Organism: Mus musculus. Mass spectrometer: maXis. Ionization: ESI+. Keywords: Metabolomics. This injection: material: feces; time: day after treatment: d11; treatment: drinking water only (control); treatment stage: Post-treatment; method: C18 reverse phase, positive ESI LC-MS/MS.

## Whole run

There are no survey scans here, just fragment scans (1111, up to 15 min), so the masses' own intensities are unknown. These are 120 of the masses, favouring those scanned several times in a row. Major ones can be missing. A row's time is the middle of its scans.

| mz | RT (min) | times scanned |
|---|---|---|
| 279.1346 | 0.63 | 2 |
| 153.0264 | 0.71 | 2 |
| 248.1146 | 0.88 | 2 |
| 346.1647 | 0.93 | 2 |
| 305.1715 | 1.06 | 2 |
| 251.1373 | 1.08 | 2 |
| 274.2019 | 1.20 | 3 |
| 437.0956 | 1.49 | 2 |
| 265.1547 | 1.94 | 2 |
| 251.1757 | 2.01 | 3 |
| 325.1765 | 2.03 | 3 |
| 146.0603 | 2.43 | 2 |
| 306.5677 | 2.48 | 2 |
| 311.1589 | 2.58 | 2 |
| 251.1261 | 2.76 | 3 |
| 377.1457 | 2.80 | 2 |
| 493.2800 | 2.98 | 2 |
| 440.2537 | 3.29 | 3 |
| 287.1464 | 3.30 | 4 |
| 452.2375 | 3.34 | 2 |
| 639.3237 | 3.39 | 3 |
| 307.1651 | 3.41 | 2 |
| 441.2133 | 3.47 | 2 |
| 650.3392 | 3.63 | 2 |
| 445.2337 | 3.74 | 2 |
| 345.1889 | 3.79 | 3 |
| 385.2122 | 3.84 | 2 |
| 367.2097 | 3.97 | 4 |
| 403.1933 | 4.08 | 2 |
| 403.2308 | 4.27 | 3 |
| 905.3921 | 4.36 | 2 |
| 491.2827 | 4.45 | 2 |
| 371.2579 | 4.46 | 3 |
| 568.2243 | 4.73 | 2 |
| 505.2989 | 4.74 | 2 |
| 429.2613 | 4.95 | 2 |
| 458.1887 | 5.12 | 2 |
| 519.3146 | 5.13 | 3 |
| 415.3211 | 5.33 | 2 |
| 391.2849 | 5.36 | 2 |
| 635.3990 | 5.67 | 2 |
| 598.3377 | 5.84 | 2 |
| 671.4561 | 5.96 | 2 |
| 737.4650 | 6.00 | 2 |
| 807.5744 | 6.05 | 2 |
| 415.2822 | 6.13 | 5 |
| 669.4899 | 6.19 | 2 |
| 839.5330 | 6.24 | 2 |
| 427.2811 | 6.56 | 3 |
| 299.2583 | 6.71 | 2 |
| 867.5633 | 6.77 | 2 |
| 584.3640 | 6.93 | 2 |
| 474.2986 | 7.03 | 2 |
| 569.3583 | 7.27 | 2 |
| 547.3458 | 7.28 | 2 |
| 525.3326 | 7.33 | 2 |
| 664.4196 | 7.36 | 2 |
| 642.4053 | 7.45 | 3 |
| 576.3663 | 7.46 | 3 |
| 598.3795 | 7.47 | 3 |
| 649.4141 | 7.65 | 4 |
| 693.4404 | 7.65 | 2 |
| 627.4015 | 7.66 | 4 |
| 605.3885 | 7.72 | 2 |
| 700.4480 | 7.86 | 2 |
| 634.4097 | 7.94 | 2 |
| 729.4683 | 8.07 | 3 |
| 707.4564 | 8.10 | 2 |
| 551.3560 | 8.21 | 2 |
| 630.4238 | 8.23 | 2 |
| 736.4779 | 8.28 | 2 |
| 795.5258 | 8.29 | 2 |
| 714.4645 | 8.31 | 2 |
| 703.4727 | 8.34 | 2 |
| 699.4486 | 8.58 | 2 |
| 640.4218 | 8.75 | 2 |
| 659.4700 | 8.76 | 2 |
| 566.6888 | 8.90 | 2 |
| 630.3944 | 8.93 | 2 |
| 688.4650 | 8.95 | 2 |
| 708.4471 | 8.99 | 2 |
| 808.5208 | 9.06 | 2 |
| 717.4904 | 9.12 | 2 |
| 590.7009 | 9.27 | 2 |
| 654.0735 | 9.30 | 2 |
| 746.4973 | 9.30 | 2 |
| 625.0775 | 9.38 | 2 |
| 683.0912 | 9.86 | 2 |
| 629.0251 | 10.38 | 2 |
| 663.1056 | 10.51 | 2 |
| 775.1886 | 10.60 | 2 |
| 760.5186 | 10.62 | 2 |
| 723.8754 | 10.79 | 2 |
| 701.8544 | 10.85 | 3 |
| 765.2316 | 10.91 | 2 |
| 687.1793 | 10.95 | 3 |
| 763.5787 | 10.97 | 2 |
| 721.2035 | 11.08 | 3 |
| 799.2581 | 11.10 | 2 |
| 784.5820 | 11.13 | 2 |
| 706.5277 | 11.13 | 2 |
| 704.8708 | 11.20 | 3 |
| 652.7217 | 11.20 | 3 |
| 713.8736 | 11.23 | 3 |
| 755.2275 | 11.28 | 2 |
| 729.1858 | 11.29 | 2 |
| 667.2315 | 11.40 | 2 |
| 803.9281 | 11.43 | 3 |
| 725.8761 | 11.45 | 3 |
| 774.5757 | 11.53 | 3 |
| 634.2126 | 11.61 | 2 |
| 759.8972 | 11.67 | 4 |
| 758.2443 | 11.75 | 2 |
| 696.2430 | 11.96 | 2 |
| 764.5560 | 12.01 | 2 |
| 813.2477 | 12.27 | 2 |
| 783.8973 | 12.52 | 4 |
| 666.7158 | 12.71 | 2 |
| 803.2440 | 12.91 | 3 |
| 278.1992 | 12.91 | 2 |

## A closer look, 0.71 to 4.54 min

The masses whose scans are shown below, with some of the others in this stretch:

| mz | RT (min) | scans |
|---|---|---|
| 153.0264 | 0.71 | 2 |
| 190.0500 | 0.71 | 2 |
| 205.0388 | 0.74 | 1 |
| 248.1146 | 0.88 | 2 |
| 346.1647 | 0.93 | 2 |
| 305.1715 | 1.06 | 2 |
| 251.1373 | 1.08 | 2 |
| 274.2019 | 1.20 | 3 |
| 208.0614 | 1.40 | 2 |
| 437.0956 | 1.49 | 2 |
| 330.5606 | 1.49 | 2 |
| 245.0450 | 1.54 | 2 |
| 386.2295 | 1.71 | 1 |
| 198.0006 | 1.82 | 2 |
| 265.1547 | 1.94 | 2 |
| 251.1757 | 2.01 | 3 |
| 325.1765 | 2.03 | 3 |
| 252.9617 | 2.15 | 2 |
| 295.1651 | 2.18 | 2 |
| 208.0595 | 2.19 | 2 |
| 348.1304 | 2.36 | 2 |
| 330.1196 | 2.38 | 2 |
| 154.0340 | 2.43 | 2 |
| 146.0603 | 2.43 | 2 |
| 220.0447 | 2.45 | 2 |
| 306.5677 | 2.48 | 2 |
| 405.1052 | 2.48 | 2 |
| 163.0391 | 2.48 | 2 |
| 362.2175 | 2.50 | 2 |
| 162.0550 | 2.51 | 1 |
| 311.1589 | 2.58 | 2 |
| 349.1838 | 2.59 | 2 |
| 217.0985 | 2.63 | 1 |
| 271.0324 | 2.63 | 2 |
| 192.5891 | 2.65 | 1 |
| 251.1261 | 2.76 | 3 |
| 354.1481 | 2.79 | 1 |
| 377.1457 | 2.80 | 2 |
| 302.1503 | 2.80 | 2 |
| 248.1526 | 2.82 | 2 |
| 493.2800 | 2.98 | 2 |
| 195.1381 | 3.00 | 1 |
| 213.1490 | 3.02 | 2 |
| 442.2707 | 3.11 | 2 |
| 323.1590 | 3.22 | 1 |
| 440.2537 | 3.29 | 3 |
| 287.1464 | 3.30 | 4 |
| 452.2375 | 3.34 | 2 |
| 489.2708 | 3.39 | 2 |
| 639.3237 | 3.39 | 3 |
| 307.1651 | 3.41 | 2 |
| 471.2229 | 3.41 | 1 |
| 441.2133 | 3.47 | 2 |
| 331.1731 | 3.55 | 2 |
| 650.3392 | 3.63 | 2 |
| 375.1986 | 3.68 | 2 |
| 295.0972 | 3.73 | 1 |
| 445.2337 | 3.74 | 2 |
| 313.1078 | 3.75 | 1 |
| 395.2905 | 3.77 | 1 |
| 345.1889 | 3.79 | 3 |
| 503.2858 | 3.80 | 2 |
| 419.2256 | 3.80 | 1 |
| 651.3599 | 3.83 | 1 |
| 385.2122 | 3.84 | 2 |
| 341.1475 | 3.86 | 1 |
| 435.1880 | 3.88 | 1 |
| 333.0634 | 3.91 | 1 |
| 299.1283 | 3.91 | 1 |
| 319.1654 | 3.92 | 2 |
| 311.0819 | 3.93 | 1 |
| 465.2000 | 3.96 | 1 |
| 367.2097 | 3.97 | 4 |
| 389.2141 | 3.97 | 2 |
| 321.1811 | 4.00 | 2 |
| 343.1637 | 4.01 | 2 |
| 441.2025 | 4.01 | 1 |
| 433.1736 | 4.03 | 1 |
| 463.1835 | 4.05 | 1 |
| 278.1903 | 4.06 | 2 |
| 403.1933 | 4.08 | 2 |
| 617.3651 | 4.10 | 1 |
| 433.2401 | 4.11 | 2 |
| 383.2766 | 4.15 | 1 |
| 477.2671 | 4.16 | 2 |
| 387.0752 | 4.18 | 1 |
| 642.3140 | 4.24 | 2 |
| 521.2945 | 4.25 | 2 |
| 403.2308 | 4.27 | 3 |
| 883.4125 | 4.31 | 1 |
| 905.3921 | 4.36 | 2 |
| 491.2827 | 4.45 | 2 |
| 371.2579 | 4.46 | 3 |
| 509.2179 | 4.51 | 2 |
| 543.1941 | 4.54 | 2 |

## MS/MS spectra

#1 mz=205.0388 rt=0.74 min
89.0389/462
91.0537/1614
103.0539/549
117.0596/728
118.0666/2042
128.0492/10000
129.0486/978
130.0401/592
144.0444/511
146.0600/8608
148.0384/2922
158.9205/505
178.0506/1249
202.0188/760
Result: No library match. No formula scored well. Low-mass fragments fit 128.0492 C9H6N+, 91.0537 C7H7+.

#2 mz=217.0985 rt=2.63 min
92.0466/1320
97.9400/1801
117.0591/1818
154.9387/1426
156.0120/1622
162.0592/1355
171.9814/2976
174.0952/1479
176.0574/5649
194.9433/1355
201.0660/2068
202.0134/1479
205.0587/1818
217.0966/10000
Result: Tentative composition C12H13N2O2+. This scan alone may not settle the call. Much of the strong signal is not assigned to this ion.

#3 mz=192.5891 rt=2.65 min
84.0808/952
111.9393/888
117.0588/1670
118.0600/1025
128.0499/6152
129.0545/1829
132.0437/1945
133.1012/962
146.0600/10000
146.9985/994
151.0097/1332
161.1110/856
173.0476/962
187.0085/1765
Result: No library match. No formula scored well.

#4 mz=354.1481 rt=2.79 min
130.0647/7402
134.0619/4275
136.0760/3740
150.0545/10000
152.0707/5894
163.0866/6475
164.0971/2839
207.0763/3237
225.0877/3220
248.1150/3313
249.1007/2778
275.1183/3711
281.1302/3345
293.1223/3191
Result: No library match. Candidate ion formulas, none certain: C16H24N3O4S+, score 0.22. Low-mass fragments fit 152.0707 C8H10NO2+, 136.0760 C8H10NO+, 130.0647 C9H8N+.

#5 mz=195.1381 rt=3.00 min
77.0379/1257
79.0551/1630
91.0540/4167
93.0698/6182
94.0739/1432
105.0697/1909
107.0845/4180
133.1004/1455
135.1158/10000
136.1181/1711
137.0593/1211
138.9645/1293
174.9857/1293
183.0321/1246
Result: The ion is C12H19O2+. Estimated probability 0.99.
Peak formulas, by exact mass:
137.0593 = C8H9O2+ (C4H10 lost)
135.1158 = C10H15+ (C2H4O2 lost)
133.1004 = C10H13+ (C2H6O2 lost)
107.0845 = C8H11+ (C4H8O2 lost)
105.0697 = C8H9+ (C4H10O2 lost)
93.0698 = C7H9+
91.0540 = C7H7+
79.0551 = C6H7+
77.0379 = C6H5+
Structure candidates for C12H18O2 [M+H]+, most likely first:
Myrtenyl acetate, CC(=O)OCC1=CCC2CC1C2(C)C (27%)
C=C(C)C1CC=C(C)C(OC(C)=O)C1 (12%)
COC(=O)C12C=CCCC1CC(C)C2 (3%)
none of these (58%)

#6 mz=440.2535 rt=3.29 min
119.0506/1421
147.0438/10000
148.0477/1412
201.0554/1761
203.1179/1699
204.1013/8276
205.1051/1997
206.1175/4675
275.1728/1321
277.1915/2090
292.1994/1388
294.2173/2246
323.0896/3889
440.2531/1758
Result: Likely formula C25H33N3O4 ([M+H]+, ion C25H34N3O4+). Estimated probability 0.93.
Peak formulas, by exact mass:
440.2531 = C25H34N3O4+ (precursor)
294.2173 = C16H28N3O2+
277.1915 = C16H25N2O2+
206.1175 = C12H16NO2+
204.1013 = C12H14NO2+
203.1179 = C12H15N2O+
201.0554 = C12H9O3+
147.0438 = C9H7O2+
Structure candidates for C25H33N3O4 [M+H]+, most likely first:
O=C(C=Cc1ccc(O)cc1)NCCCNCCCCNC(=O)CCc1ccc(O)cc1 (in silico) (9%)
NCCCCN(CCCNC(=O)C=Cc1ccc(O)cc1)C(=O)CCc1ccc(O)cc1 (in silico) (3%)
none of these (88%)

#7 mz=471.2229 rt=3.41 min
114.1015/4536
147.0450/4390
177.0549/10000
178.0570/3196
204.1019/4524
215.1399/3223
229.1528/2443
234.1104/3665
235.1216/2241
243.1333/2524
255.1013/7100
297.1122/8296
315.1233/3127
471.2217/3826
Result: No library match. No formula scored well.

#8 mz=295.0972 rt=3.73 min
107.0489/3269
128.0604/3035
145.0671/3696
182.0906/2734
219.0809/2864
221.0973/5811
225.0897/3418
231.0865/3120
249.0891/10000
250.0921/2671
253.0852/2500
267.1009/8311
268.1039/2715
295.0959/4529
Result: Tentative composition C18H15O4+.

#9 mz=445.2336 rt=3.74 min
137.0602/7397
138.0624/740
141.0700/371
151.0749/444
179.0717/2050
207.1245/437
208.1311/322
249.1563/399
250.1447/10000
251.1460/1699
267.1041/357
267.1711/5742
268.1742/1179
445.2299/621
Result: [M+H]+ of C24H32N2O6; best candidate, uncertain: JBIR-94, COc1cc(CCC(=O)NCCCCNC(=O)CCc2ccc(O)c(OC)c2)ccc1O. Estimated probability 0.65. Likely class: Phenols.
Peak formulas, by exact mass:
445.2299 = C24H33N2O6+ (precursor)
267.1711 = C14H23N2O3+
250.1447 = C14H20NO3+
151.0749 = C9H11O2+
137.0602 = C8H9O2+
Structure candidates for C24H32N2O6 [M+H]+, most likely first:
JBIR-94, COc1cc(CCC(=O)NCCCCNC(=O)CCc2ccc(O)c(OC)c2)ccc1O (65%)
none of these (35%)

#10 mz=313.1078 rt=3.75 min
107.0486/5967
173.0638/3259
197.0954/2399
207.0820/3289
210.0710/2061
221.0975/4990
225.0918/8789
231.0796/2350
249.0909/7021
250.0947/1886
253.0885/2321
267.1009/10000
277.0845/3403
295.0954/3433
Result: Likely formula C18H16O5 ([M+H]+, ion C18H17O5+). Estimated probability 0.87.
Peak formulas, by exact mass:
295.0954 = C18H15O4+ (H2O lost)
277.0845 = C18H13O3+ (2 H2O lost)
267.1009 = C17H15O3+ (CH2O2 lost)
249.0909 = C17H13O2+ (CH2O2 + H2O lost)
231.0796 = C17H11O+
225.0918 = C15H13O2+ (C3H4O3 lost)
197.0954 = C14H13O+
107.0486 = C7H7O+

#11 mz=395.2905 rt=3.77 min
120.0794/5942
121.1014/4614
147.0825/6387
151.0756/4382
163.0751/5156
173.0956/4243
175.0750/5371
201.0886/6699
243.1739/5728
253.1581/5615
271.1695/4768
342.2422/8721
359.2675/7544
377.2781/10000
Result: Tentative composition C22H39N2O4+. Estimated probability 0.54.
Peak formulas, by exact mass:
377.2781 = C22H37N2O3+ (H2O lost)
359.2675 = C22H35N2O2+ (2 H2O lost)
342.2422 = C22H32NO2+ (2 H2O + NH3 lost)
175.0750 = C11H11O2+
173.0956 = C12H13O+
163.0751 = C10H11O2+
151.0756 = C9H11O2+
121.1014 = C9H13+

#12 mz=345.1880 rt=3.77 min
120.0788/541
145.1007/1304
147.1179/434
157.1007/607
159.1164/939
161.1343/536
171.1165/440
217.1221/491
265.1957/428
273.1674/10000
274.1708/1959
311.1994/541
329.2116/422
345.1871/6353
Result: Likely formula C15H30O7 ([M+Na]+, ion C15H30NaO7+). This scan alone may not settle the call. Estimated probability 0.90.
Peak formulas, by exact mass:
345.1871 = C15H30NaO7+ (precursor)
273.1674 = C12H26NaO5+ (C3H4O2 lost)
217.1221 = C14H17O2+
171.1165 = C13H15+
159.1164 = C12H15+
157.1007 = C12H13+
145.1007 = C11H13+
Structure candidates for C15H30O7 [M+Na]+, most likely first:
CC(O)COC(C)COC(C)COC(C)COCCC(=O)O (20%)
CC(O)COC(C)COC(C)COC(C)COC(C)C(=O)O (in silico) (11%)
CCCCOCCOCCOCCOCCOCCC(=O)O (6%)
none of these (63%)

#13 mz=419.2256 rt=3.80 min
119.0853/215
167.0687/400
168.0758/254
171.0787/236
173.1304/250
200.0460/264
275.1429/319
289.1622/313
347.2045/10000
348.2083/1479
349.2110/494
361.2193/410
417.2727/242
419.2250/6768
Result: Likely formula C18H36O9 ([M+Na]+, ion C18H36NaO9+). Estimated probability 0.85. Likely class: Carboxylic acids and derivatives.
Peak formulas, by exact mass:
419.2250 = C18H36NaO9+ (precursor)
361.2193 = C16H34NaO7+ (C2H2O2 lost)
167.0687 = C7H12NaO3+
Structure candidates for C18H36O9 [M+Na]+, most likely first:
CCCOCCOCCOCCOCCOCCOCCOCCC(=O)O (6%)
O=C(O)CCOCCCOCCCOCCCOCCCOCC(O)CO (in silico) (4%)
CC(C)OCCOCCOCCOCCOCCOCCOCCC(=O)O (4%)
COCCOCCOCCOCCOCCCOCCCOCCC(=O)O (in silico) (3%)
none of these (83%)

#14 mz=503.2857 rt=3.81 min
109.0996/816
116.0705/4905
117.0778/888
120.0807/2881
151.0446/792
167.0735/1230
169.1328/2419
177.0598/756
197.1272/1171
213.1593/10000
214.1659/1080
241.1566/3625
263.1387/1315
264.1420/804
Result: Likely formula C26H38N4O6 ([M+H]+, ion C26H39N4O6+). This scan alone may not settle the call. Estimated probability 0.88.
Peak formulas, by exact mass:
263.1387 = C14H19N2O3+
241.1566 = C15H19N3+•
213.1593 = C11H21N2O2+
197.1272 = C10H17N2O2+
169.1328 = C9H17N2O+
167.0735 = C12H9N+•
120.0807 = C8H10N+
116.0705 = C5H10NO2+

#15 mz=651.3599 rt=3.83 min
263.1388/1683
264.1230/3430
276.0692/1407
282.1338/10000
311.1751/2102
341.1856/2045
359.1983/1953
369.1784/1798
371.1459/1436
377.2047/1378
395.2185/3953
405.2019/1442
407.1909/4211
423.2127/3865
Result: Likely formula C32H50N4O10 ([M+H]+, ion C32H51N4O10+). This scan alone may not settle the call. Estimated probability 0.86.
Peak formulas, by exact mass:
423.2127 = C21H31N2O7+
405.2019 = C21H29N2O6+
395.2185 = C20H31N2O6+
371.1459 = C16H23N2O8+
359.1983 = C20H27N2O4+
341.1856 = C20H25N2O3+
311.1751 = C19H23N2O2+
282.1338 = C14H20NO5+
264.1230 = C14H18NO4+
263.1388 = C14H19N2O3+
Structure candidates for C32H50N4O10 [M+H]+, most likely first:
CC(C)CC(NC(=O)C(Cc1ccccc1)NCC(=O)C(O)C(O)C(O)CO)C(=O)NC(CC(C)C)C(=O)N1CCCC1C(=O)O (in silico) (14%)
none of these (86%)

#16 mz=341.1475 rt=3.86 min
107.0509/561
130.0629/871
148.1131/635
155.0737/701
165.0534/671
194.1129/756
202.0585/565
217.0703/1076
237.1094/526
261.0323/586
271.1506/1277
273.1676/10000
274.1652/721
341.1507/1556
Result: Tentative composition C17H22N2NaO4+. Another ion of the same compound would help confirm this. Much of the strong signal is not assigned to this ion.

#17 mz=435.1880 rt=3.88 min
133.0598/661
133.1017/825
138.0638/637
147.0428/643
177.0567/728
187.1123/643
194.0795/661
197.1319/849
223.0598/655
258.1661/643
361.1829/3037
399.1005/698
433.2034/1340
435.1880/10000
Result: Tentative composition C23H28N2NaO5+. Another ion of the same compound would help confirm this.

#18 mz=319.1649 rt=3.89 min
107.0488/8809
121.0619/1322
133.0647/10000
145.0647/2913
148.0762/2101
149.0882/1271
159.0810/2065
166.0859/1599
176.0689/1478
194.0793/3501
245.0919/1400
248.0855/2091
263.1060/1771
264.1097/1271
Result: Likely formula C17H22N2O4 ([M+H]+, ion C17H23N2O4+). Estimated probability 0.79.
Peak formulas, by exact mass:
264.1097 = C13H16N2O4+•
245.0919 = C13H13N2O3+ (C4H10O lost)
166.0859 = C9H12NO2+
159.0810 = C11H11O+
148.0762 = C9H10NO+
145.0647 = C10H9O+
133.0647 = C9H9O+
107.0488 = C7H7O+

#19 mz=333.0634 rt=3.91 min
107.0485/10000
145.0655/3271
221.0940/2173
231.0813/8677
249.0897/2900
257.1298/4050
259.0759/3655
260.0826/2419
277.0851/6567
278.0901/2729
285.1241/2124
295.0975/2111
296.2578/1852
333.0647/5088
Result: [M+Na]+ of C12H14N4O4S, probably Sulfadimethoxine, COc1cc(NS(=O)(=O)c2ccc(N)cc2)nc(OC)n1. Estimated probability 0.74. Likely class: Benzene and substituted derivatives. Another ion of the same compound would help confirm this.
Peak formulas, by exact mass:
333.0647 = C12H14N4NaO4S+ (precursor)
259.0759 = C11H14N3NaOS+•
231.0813 = C10H14N3NaS+•
145.0655 = C10H9O+
107.0485 = C7H7O+

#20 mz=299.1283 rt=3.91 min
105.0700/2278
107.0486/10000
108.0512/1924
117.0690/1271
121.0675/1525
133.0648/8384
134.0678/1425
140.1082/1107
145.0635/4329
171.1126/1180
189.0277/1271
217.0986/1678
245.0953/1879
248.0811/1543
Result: The ion is C18H19O4+. Estimated probability 1.00.
Peak formulas, by exact mass:
245.0953 = C18H13O+ (3 H2O lost)
133.0648 = C9H9O+
117.0690 = C9H9+
107.0486 = C7H7O+
105.0700 = C8H9+
Structure candidates for C18H18O4 [M+H]+, most likely first:
Enterolactone, O=C1OCC(Cc2cccc(O)c2)C1Cc1cccc(O)c1 (23%)
3,4-bis[(4-hydroxyphenyl)methyl]oxolan-2-one, O=C1OCC(Cc2ccc(O)cc2)C1Cc1ccc(O)cc1 (4%)
none of these (73%)

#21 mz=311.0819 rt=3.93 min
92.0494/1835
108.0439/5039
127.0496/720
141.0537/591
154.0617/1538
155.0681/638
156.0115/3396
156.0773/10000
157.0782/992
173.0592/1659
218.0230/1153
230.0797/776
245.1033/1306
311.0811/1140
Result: Appears at about the same time as scan 19, and the two masses fit one molecule, C12H14N4O4S, as [M+Na]+ there and [M+H]+ here. [M+H]+ of C12H14N4O4S, probably Sulfadimethoxine, COc1cc(NS(=O)(=O)c2ccc(N)cc2)nc(OC)n1. Estimated probability 0.77. Likely class: Benzene and substituted derivatives.
Peak formulas, by exact mass:
311.0811 = C12H15N4O4S+ (precursor)
245.1033 = C12H13N4O2+ (H2O2S lost)
218.0230 = C6H8N3O4S+ (C6H7N lost)
156.0773 = C6H10N3O2+
156.0115 = C6H6NO2S+
154.0617 = C6H8N3O2+
141.0537 = C7H9O3+
127.0496 = C5H7N2O2+
108.0439 = C6H6NO+
92.0494 = C6H6N+
Structure candidates for C12H14N4O4S [M+H]+, most likely first:
Sulfadimethoxine, COc1cc(NS(=O)(=O)c2ccc(N)cc2)nc(OC)n1 (77%)
sulphamoprine, COc1cc(OC)nc(NS(=O)(=O)c2ccc(N)cc2)n1 (9%)
Sulfadoxine, COc1ncnc(NS(=O)(=O)c2ccc(N)cc2)c1OC (5%)
none of these (9%)

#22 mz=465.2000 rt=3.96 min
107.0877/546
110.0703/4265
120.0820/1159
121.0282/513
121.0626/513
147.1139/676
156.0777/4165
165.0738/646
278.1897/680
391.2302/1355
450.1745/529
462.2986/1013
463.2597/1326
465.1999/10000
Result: Likely formula C24H30N2O6 ([M+Na]+, ion C24H30N2NaO6+). Another ion of the same compound would help confirm this. Estimated probability 0.75.
Peak formulas, by exact mass:
465.1999 = C24H30N2NaO6+ (precursor)
450.1745 = C23H27N2NaO6+•
278.1897 = C20H24N+
156.0777 = C9H11NNa+
121.0626 = C6H10NaO+
121.0282 = C7H5O2+

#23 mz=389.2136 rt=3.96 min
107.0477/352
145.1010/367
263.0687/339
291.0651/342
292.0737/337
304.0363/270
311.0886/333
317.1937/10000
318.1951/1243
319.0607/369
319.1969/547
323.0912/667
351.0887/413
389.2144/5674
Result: Likely formula C17H34O8 ([M+Na]+, ion C17H34NaO8+). This scan alone may not settle the call. Estimated probability 0.75.
Peak formulas, by exact mass:
389.2144 = C17H34NaO8+ (precursor)
317.1937 = C14H30NaO6+ (C3H4O2 lost)
Structure candidates for C17H34O8 [M+Na]+, most likely first:
CCCCOCCOCCOCCOCCOCCOCCC(=O)O (23%)
none of these (77%)

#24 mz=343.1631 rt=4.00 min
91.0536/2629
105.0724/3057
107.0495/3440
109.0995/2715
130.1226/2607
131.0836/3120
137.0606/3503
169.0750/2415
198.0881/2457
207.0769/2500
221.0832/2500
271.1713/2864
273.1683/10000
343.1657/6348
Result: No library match. No formula scored well. Low-mass fragments fit 107.0495 C7H7O+, 91.0536 C7H7+.

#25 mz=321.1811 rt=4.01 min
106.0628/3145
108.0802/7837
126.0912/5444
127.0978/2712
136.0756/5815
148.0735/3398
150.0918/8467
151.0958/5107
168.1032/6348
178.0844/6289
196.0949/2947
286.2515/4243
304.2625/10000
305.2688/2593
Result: Tentative composition C17H25N2O4+.

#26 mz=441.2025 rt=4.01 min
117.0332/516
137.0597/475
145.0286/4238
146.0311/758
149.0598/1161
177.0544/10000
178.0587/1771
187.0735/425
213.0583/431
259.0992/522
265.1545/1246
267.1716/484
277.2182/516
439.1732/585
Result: [M+H]+ of C24H28N2O6, probably Diferuloyl putrescine, COc1cc(C=CC(=O)NCCCCNC(=O)C=Cc2ccc(O)c(OC)c2)ccc1O. Estimated probability 0.79. Likely class: Cinnamic acids and derivatives.
Peak formulas, by exact mass:
267.1716 = C14H23N2O3+
265.1545 = C14H21N2O3+
177.0544 = C10H9O3+ feruloyl acylium
149.0598 = C9H9O2+
145.0286 = C9H5O2+
137.0597 = C8H9O2+
117.0332 = C8H5O+
Structure candidates for C24H28N2O6 [M+H]+, most likely first:
Diferuloyl putrescine, COc1cc(C=CC(=O)NCCCCNC(=O)C=Cc2ccc(O)c(OC)c2)ccc1O (79%)
none of these (21%)

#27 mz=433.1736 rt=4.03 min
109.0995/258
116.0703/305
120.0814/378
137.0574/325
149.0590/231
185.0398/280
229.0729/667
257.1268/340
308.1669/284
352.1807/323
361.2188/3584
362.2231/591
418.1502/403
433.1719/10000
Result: Tentative composition C23H26N2NaO5+. This scan alone may not settle the call.

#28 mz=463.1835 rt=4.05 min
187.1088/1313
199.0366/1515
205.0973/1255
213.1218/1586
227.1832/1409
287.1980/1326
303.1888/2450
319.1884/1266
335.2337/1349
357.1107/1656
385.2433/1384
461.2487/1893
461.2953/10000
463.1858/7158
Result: Appears at about the same time as scan 26, and the two masses fit one molecule, C24H28N2O6, as [M+H]+ there and [M+Na]+ here. That would make the ion C24H28N2NaO6+.

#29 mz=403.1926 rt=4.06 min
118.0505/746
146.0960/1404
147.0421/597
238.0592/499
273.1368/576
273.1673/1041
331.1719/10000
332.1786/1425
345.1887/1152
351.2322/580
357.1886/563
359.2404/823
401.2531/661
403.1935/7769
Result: Tentative composition C17H32NaO9+. This scan alone may not settle the call. Estimated probability 0.61.
Peak formulas, by exact mass:
403.1935 = C17H32NaO9+ (precursor)
357.1886 = C16H30NaO7+ (CH2O2 lost)
331.1719 = C14H28NaO7+ (C3H4O2 lost)
273.1673 = C12H26NaO5+
Structure candidates for C17H32O9 [M+Na]+, most likely first:
C=CCOCCOCCOCCOCCOCCOCCOCC(=O)O (11%)
C=COCCOCCOCCOCCOCCOCCOCCC(=O)O (7%)
none of these (82%)

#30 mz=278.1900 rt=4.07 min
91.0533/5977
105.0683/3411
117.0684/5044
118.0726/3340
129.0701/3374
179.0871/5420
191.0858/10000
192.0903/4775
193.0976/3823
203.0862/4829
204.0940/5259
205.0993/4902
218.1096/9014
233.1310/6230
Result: The ion is C20H24N+.

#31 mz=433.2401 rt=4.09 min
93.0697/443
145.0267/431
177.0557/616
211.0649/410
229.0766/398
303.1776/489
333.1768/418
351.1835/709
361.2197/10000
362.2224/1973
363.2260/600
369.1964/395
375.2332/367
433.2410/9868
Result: Tentative composition C19H38NaO9+. Estimated probability 0.86.
Peak formulas, by exact mass:
433.2410 = C19H38NaO9+ (precursor)
361.2197 = C16H34NaO7+ (C3H4O2 lost)
303.1776 = C13H28NaO6+
93.0697 = C7H9+
Structure candidates for C19H38O9 [M+Na]+, most likely first:
CCCCOCCOCCOCCOCCOCCOCCOCCC(=O)O (22%)
none of these (78%)

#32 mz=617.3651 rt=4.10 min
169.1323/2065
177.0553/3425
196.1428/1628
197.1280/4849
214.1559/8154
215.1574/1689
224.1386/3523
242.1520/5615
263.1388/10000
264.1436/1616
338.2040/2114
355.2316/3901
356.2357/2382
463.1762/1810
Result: Likely formula C31H48N6O7 ([M+H]+, ion C31H49N6O7+). Estimated probability 0.88. Likely class: Polypeptides. This scan alone may not settle the call.
Peak formulas, by exact mass:
338.2040 = C12H28N5O6+
263.1388 = C14H19N2O3+
224.1386 = C11H18N3O2+
197.1280 = C10H17N2O2+
196.1428 = C8H16N6+•
177.0553 = C10H9O3+

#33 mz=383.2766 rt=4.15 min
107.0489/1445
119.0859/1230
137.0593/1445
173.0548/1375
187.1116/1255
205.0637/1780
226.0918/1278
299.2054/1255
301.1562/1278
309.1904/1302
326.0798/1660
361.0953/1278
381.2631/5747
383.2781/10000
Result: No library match. No formula scored well. Low-mass fragments fit 173.0548 C6H9N2O4+, 119.0859 C9H11+.

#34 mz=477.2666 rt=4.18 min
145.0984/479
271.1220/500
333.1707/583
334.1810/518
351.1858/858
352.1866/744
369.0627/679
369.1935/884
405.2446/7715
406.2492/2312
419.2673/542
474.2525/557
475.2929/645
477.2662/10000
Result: Tentative composition C28H34FN4O2+. Estimated probability 0.52.
Peak formulas, by exact mass:
477.2662 = C28H34FN4O2+ (precursor)
405.2446 = C25H30FN4+ (C3H4O2 lost)
334.1810 = C22H24NO2+
271.1220 = C19H15N2+

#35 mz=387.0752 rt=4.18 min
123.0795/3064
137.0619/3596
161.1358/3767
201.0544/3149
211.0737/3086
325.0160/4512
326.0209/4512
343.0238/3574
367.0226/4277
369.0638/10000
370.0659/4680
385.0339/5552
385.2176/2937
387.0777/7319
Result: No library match. No formula scored well. Neutral losses: H2O to 369.0638.

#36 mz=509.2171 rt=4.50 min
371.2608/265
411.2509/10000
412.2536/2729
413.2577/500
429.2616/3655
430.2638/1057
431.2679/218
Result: Likely formula C24H38O8S ([M+Na]+, ion C24H38NaO8S+). Estimated probability 0.99. Likely class: Steroids and steroid derivatives.
Peak formulas, by exact mass:
429.2616 = C24H38NaO5+ (SO3 lost)
411.2509 = C24H36NaO4+ (H2O4S lost)
Structure candidates for C24H38O8S [M+Na]+, most likely first:
CC(CCC(=O)O)C1CCC2C3C(O)CC4CC(OS(=O)(=O)O)CCC4(C)C3CC(=O)C12C (in silico) (13%)
CC(CCC(=O)O)C1CCC2C3C(OS(=O)(=O)O)CC4CC(=O)CCC4(C)C3CC(O)C12C (13%)
CC(CCC(=O)O)C1CCC2C3C(=O)CC4CC(O)CCC4(C)C3CC(OS(=O)(=O)O)C12C (in silico) (3%)
none of these (71%)

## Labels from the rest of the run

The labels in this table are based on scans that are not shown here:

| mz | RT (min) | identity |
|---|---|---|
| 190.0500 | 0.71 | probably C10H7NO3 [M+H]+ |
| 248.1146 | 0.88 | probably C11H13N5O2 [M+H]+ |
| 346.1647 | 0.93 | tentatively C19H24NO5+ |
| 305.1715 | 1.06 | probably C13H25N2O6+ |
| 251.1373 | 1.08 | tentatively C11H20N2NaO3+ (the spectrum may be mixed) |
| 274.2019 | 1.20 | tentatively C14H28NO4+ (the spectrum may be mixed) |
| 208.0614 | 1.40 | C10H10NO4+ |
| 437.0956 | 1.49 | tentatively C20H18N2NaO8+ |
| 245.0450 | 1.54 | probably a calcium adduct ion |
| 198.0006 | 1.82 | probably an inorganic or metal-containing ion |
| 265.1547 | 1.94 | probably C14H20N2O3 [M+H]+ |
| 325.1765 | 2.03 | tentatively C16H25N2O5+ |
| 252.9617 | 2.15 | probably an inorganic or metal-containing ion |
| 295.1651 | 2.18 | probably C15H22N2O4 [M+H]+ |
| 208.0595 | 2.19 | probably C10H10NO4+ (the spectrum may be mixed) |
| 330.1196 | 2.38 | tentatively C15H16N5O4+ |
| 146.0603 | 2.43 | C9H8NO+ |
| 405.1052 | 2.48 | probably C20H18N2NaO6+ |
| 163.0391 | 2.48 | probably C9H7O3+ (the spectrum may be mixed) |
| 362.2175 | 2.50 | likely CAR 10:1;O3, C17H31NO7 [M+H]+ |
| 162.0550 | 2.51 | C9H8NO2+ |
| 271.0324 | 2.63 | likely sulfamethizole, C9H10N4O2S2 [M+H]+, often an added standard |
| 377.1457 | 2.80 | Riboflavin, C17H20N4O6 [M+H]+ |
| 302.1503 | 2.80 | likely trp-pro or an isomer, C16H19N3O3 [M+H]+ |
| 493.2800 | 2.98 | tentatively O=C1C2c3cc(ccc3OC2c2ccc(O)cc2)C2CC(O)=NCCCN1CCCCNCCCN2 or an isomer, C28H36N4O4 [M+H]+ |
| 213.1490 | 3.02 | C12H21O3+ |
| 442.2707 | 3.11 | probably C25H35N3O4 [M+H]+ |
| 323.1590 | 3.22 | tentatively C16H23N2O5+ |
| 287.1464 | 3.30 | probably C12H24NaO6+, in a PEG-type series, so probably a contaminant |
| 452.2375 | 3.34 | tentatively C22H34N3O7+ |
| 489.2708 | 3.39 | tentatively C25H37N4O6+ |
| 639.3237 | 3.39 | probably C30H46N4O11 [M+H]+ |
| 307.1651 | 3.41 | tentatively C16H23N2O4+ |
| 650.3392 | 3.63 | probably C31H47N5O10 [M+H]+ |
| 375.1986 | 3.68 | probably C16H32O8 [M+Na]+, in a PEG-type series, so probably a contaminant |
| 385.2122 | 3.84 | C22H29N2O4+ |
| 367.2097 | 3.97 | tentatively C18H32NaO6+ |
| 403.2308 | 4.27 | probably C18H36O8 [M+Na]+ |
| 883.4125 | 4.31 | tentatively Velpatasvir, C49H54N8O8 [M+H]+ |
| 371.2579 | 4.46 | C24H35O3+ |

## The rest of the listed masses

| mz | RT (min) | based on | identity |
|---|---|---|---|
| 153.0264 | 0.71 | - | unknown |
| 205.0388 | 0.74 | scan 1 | unknown |
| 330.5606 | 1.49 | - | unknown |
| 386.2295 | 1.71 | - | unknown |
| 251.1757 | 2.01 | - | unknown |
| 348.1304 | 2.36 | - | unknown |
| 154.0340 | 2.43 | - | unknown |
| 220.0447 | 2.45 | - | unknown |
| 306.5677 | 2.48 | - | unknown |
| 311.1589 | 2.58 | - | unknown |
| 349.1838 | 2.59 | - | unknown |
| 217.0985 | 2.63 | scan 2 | tentatively C12H13N2O2+ (the spectrum may be mixed) |
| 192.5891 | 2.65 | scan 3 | unknown |
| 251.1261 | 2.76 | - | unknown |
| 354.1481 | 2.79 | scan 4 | unknown |
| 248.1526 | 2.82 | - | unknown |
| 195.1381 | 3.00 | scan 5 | C12H19O2+ |
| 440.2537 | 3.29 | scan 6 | probably C25H33N3O4 [M+H]+ |
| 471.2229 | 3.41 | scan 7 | unknown |
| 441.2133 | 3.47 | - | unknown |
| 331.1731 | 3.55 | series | probably a PEG-type polymer or detergent, in a series 44.026 Da apart in neutral mass |
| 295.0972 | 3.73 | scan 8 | tentatively C18H15O4+ |
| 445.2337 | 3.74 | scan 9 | tentatively JBIR-94, C24H32N2O6 [M+H]+ |
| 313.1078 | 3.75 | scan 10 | probably C18H16O5 [M+H]+ |
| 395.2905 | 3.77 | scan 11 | tentatively C22H39N2O4+ |
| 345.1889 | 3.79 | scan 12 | probably C15H30O7 [M+Na]+, in a PEG-type series, so probably a contaminant |
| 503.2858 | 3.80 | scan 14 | probably C26H38N4O6 [M+H]+ |
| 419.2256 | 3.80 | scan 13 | probably C18H36O9 [M+Na]+, in a PEG-type series, so probably a contaminant |
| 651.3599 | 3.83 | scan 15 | probably C32H50N4O10 [M+H]+ |
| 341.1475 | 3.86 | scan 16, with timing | probably [M+Na]+ of the molecule that gives 319.1654 (C17H22N2O4) |
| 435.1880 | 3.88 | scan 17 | tentatively C23H28N2NaO5+ |
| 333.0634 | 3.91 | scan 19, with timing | probably [M+Na]+ of the molecule that gives 311.0819 (likely Sulfadimethoxine), often an added standard |
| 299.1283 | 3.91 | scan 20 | C18H19O4+ |
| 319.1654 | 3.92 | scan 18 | probably C17H22N2O4 [M+H]+ |
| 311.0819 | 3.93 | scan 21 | likely Sulfadimethoxine, C12H14N4O4S [M+H]+, often an added standard |
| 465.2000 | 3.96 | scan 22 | probably C24H30N2O6 [M+Na]+ |
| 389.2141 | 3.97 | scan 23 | probably C17H34O8 [M+Na]+, in a PEG-type series, so probably a contaminant |
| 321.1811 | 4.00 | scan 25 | tentatively C17H25N2O4+ |
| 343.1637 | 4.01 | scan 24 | unknown |
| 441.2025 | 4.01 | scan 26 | likely Diferuloyl putrescine, C24H28N2O6 [M+H]+ |
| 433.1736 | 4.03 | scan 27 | tentatively C23H26N2NaO5+ |
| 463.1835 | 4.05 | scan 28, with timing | probably [M+Na]+ of the molecule that gives 441.2025 (likely Diferuloyl putrescine) |
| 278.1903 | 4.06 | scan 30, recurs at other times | probably C20H24N+ (perhaps background, or a peak's tail) |
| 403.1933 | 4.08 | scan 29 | tentatively C17H32NaO9+ |
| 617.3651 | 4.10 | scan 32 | probably C31H48N6O7 [M+H]+ |
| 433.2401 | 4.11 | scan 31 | tentatively C19H38NaO9+, in a PEG-type series, so probably a contaminant |
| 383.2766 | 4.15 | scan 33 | unknown |
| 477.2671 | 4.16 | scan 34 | tentatively C28H34FN4O2+ |
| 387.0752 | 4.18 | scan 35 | unknown |
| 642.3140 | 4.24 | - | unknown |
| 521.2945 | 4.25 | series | probably a PEG-type polymer or detergent, in a series 44.026 Da apart in neutral mass |
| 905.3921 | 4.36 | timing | probably [M+Na]+ of the molecule that gives 883.4125 (tentatively Velpatasvir) |
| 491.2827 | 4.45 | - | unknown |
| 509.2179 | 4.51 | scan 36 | probably C24H38O8S [M+Na]+ |
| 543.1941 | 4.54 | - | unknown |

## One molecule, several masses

- At 3.92 min, 2 masses probably come from one molecule, C17H22N2O4: 319.1654 [M+H]+ and 341.1475 [M+Na]+.
- At 3.93 min, 2 masses probably come from one molecule, likely Sulfadimethoxine (C12H14N4O4S), often an added standard: 311.0819 [M+H]+ and 333.0634 [M+Na]+.
- At 4.01 min, 2 masses probably come from one molecule, likely Diferuloyl putrescine (C24H28N2O6): 441.2025 [M+H]+ and 463.1835 [M+Na]+.
- At 4.31 min, 2 masses probably come from one molecule, tentatively Velpatasvir (C49H54N8O8): 883.4125 [M+H]+ and 905.3921 [M+Na]+.